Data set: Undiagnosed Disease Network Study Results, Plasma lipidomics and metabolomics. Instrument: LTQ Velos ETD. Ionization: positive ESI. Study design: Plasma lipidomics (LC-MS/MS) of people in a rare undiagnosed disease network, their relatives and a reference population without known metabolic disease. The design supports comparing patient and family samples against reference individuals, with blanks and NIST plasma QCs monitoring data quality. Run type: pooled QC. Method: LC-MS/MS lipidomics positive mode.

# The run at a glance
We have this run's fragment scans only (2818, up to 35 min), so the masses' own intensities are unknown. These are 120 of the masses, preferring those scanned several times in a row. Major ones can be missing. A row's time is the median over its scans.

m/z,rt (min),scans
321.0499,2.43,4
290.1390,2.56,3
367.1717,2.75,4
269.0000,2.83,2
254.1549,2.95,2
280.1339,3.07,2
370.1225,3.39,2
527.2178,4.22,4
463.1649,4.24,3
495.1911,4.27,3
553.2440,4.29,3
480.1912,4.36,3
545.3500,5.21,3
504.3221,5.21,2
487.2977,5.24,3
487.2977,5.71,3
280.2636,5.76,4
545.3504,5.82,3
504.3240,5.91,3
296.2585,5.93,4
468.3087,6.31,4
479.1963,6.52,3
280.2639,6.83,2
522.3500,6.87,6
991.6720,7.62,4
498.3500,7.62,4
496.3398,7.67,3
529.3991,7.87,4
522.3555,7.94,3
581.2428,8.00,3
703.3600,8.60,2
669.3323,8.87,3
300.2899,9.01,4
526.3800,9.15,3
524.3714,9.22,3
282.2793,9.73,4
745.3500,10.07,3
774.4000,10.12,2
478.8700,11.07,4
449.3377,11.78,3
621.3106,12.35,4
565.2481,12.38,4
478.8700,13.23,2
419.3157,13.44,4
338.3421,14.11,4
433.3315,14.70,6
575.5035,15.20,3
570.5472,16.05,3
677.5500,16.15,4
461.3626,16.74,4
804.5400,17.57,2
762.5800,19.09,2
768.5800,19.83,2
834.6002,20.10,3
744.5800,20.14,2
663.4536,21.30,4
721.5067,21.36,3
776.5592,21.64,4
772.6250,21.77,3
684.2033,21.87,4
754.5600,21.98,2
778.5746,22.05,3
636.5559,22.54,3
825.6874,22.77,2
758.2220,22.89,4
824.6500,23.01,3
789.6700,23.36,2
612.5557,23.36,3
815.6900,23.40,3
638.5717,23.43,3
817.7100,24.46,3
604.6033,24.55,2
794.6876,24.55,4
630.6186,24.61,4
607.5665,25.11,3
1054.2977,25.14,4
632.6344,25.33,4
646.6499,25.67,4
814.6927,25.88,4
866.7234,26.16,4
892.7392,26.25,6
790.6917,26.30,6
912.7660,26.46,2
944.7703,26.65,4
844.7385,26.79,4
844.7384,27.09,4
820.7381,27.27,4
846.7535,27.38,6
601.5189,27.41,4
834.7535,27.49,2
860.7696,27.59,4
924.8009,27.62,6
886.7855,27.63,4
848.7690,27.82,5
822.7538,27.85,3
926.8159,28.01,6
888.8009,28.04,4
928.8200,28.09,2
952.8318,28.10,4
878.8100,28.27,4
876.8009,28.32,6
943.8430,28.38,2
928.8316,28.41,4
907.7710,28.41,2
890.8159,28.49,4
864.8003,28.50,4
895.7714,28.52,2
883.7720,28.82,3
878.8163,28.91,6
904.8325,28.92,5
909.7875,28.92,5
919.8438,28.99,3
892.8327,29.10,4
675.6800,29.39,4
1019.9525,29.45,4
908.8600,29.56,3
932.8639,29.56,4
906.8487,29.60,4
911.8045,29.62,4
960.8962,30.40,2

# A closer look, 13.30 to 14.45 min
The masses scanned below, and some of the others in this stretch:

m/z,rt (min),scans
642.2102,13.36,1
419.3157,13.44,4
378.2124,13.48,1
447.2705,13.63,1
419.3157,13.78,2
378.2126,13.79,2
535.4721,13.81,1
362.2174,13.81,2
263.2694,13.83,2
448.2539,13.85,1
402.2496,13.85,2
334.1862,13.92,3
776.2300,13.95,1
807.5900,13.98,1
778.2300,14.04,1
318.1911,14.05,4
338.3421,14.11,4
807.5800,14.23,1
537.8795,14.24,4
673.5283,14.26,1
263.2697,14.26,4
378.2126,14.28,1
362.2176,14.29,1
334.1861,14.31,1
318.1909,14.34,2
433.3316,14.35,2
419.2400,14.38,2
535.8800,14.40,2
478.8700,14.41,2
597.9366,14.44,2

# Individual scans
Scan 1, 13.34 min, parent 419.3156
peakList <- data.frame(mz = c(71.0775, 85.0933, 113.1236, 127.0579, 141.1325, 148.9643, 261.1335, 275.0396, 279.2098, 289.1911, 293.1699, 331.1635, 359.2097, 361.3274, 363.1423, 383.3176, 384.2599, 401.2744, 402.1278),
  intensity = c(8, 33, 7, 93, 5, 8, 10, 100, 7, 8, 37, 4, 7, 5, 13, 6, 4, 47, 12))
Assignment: Ion formula C26H43O4+; adduct and structure open. This scan alone may not settle the call. Much of the strong signal is not assigned to this ion.

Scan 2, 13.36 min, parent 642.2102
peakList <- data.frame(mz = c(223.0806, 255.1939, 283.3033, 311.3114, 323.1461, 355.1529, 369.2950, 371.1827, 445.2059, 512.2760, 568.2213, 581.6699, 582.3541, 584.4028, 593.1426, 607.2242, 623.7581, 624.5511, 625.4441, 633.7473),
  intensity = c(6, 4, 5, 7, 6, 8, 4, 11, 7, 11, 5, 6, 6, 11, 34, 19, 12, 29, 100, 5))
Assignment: Likely siloxane background ion. This scan alone may not settle the call. Estimated probability 0.93.

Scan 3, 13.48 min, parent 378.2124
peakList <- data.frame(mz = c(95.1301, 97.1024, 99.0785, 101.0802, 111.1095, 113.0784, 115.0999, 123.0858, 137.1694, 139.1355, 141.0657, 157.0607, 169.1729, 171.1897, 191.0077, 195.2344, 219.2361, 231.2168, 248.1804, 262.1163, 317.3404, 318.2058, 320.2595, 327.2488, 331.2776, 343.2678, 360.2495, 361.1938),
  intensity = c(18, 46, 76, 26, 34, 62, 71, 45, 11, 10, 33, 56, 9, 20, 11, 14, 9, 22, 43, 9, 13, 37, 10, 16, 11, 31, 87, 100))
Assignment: Tentative composition C17H32NO8+. This scan alone may not settle the call.

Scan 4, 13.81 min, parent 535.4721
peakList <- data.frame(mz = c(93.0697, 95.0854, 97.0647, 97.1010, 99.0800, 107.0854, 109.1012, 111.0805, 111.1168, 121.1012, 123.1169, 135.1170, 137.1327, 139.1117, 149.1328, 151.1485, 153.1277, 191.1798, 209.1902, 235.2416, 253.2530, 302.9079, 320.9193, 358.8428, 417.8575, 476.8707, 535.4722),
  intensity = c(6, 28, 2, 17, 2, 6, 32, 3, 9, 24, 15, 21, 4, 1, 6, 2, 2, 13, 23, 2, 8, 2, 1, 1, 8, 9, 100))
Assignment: Tentative composition C34H63O4+.
Peaks:
- m/z 535.4722 C34H63O4+ (precursor)
- m/z 253.2530 C17H33O+
- m/z 235.2416 C17H31+
- m/z 209.1902 C14H25O+
- m/z 191.1798 C14H23+
- m/z 153.1277 C10H17O+
- m/z 151.1485 C11H19+
- m/z 149.1328 C11H17+
- m/z 139.1117 C9H15O+
- m/z 137.1327 C10H17+
- m/z 135.1170 C10H15+
- m/z 123.1169 C9H15+
- m/z 121.1012 C9H13+
- m/z 111.1168 C8H15+
- m/z 111.0805 C7H11O+
- m/z 109.1012 C8H13+
- m/z 107.0854 C8H11+
- m/z 99.0800 C6H11O+
- m/z 97.1010 C7H13+
- m/z 97.0647 C6H9O+
- m/z 95.0854 C7H11+
- m/z 93.0697 C7H9+

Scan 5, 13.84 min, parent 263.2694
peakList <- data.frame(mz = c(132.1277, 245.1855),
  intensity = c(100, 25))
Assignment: Tentative composition C14H35N2O2+. This scan alone may not settle the call. Much of the strong signal is not assigned to this ion.

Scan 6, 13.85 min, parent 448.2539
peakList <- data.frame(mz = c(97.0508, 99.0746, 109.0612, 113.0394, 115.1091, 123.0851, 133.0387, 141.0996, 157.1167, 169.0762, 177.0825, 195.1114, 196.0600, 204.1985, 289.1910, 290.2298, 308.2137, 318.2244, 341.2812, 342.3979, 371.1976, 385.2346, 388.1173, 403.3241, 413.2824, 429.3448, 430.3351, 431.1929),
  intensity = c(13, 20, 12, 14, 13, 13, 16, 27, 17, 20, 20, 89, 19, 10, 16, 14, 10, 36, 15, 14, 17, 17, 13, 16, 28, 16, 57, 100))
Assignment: Small ions: 97.0508 C3H5N4+.

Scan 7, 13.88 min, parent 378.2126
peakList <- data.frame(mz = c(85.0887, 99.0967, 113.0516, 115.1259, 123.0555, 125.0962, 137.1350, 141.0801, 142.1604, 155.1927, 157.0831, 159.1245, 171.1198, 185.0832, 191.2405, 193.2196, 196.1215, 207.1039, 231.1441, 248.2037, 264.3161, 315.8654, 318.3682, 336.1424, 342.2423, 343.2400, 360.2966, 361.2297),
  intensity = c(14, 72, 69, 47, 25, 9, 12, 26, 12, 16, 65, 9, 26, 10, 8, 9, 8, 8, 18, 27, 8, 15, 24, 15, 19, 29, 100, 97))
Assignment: Small ions: 125.0962 C8H13O+, 123.0555 C6H7N2O+.

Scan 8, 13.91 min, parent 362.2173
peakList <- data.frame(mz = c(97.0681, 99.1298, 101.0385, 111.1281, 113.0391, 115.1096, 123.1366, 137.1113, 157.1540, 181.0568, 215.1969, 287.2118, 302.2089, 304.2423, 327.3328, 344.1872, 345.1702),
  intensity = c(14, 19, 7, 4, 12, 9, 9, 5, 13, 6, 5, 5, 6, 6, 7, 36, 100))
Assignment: Ion formula C17H32NO7+; adduct and structure open. This scan alone may not settle the call.

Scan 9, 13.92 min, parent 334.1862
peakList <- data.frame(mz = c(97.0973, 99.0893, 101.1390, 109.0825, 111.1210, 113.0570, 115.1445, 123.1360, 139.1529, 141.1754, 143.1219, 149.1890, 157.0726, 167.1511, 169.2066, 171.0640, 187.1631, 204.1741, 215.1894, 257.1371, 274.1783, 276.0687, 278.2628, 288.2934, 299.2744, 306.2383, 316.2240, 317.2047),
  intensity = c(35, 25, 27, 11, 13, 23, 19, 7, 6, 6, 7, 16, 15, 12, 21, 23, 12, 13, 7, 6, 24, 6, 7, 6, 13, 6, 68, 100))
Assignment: Tentative composition C15H28NO7+. This scan alone may not settle the call.

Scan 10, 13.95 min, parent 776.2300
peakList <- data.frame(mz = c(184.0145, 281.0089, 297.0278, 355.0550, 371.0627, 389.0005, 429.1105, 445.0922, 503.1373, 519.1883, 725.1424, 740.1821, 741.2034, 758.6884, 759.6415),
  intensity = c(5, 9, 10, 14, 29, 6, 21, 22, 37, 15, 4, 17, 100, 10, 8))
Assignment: Likely siloxane background ion. This scan alone may not settle the call. Estimated probability 0.91.

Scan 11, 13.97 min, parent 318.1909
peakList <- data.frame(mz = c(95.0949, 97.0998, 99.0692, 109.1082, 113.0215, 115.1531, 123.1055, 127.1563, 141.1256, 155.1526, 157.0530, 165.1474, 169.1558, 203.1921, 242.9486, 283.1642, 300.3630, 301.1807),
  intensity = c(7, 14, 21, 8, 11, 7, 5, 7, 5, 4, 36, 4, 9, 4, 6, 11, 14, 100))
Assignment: Ion formula C15H28NO6+; adduct and structure open. This scan alone may not settle the call. Much of the strong signal is not assigned to this ion.

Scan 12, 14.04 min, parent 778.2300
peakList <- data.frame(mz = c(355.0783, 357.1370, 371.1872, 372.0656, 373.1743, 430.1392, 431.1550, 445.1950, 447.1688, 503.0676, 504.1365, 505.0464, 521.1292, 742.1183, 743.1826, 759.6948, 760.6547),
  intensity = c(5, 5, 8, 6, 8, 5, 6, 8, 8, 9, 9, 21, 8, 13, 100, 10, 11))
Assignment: Likely siloxane background ion. This scan alone may not settle the call. Estimated probability 0.92.

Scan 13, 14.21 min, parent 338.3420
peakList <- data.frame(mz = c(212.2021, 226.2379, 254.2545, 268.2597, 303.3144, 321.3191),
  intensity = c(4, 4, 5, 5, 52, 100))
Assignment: Ion formula C22H44NO+; adduct and structure open. This scan alone may not settle the call.

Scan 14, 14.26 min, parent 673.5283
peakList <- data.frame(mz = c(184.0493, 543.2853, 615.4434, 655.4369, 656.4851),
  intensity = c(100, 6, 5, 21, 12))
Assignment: Tentative composition C37H74N2O6P+. Estimated probability 0.56.

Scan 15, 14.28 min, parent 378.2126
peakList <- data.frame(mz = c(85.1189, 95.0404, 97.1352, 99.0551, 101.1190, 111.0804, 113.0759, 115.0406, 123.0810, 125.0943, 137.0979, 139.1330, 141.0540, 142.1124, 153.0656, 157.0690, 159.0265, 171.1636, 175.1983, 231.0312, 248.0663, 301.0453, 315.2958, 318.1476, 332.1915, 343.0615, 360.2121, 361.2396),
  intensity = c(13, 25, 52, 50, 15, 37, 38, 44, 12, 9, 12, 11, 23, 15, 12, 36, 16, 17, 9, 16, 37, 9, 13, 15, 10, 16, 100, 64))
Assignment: Small ions: 123.0810 C8H11O+, 111.0804 C7H11O+, 99.0551 C4H7N2O+.

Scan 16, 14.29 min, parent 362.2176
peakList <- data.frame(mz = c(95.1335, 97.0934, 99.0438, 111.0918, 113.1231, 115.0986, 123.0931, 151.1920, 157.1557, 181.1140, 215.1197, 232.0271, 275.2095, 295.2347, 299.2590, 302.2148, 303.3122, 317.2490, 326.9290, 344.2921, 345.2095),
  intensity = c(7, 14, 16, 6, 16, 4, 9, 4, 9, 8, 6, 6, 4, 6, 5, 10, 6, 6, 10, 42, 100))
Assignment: Ion formula C17H32NO7+; adduct and structure open. This scan alone may not settle the call.

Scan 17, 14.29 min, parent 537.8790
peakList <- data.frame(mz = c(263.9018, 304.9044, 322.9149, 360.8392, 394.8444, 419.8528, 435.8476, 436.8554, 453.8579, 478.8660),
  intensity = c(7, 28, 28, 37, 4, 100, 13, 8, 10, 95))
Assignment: Likely inorganic or metal-containing ion. Estimated probability 0.80.

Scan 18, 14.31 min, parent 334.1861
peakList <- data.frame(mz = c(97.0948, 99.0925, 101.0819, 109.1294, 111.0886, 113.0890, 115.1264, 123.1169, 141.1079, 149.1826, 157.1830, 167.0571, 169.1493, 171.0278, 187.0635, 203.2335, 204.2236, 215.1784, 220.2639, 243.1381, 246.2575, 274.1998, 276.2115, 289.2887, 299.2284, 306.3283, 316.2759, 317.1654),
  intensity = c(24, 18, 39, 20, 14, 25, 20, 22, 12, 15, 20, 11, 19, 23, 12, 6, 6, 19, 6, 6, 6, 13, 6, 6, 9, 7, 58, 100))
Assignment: Small ions: 123.1169 C9H15+, 101.0819 C3H9N4+.

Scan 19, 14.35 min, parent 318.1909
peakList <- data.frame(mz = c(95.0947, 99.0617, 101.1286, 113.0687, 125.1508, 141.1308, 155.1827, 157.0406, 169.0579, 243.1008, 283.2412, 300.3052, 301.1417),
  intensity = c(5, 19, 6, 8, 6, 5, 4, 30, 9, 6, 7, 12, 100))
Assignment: Ion formula C15H28NO6+; adduct and structure open. This scan alone may not settle the call. Much of the strong signal is not assigned to this ion.

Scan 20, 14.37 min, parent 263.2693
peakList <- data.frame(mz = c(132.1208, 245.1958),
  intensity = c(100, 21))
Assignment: Tentative composition C14H35N2O2+. This scan alone may not settle the call. Much of the strong signal is not assigned to this ion.

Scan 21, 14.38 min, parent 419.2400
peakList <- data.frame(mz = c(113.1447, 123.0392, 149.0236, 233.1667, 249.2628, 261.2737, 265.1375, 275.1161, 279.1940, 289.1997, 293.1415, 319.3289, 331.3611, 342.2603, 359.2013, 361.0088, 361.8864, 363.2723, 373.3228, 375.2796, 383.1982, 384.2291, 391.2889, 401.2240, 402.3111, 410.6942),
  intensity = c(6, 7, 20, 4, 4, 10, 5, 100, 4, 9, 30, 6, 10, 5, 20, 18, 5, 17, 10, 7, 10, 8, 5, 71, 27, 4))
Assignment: Tentative composition C22H36NaO6+.

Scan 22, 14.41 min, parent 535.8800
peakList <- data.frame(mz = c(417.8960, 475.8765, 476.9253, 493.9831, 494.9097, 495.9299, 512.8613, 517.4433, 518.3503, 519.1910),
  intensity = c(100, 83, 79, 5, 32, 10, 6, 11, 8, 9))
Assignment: Likely inorganic or metal-containing ion. This scan alone may not settle the call. Estimated probability 0.78.

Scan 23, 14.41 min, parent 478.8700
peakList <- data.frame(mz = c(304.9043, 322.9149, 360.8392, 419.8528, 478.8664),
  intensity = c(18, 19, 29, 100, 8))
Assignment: Likely inorganic or metal-containing ion. Estimated probability 0.80.

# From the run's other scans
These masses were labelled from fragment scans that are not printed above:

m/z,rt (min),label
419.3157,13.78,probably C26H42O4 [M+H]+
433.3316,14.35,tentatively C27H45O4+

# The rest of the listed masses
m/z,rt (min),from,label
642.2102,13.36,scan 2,probably a siloxane background ion
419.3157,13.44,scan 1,probably C26H43O4+ (the spectrum may be mixed)
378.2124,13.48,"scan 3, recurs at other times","tentatively C17H32NO8+ (perhaps background, or a peak's tail)"
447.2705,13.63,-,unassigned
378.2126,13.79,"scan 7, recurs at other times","unassigned (perhaps background, or a peak's tail)"
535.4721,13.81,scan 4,tentatively C34H63O4+
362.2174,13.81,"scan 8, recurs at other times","probably C17H32NO7+ (perhaps background, or a peak's tail)"
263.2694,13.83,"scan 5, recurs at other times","tentatively C14H35N2O2+ (the spectrum may be mixed) (perhaps background, or a peak's tail)"
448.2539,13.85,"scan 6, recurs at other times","unassigned (perhaps background, or a peak's tail)"
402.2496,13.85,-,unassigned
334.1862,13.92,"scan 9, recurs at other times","tentatively C15H28NO7+ (perhaps background, or a peak's tail)"
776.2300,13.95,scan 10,probably a siloxane background ion
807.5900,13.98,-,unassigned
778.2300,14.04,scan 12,probably a siloxane background ion
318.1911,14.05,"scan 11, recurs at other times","probably C15H28NO6+ (the spectrum may be mixed) (perhaps background, or a peak's tail)"
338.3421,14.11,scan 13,probably C22H44NO+
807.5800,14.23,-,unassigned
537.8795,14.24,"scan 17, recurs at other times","probably an inorganic or metal-containing ion (perhaps background, or a peak's tail)"
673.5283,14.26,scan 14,tentatively C37H74N2O6P+
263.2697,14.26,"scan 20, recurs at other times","tentatively C14H35N2O2+ (the spectrum may be mixed) (perhaps background, or a peak's tail)"
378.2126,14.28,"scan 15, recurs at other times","unassigned (perhaps background, or a peak's tail)"
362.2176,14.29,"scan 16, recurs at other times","probably C17H32NO7+ (perhaps background, or a peak's tail)"
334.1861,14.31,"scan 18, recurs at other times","unassigned (perhaps background, or a peak's tail)"
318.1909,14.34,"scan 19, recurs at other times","probably C15H28NO6+ (the spectrum may be mixed) (perhaps background, or a peak's tail)"
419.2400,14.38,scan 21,tentatively C22H36NaO6+
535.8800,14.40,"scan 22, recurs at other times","probably an inorganic or metal-containing ion (perhaps background, or a peak's tail)"
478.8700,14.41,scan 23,probably an inorganic or metal-containing ion
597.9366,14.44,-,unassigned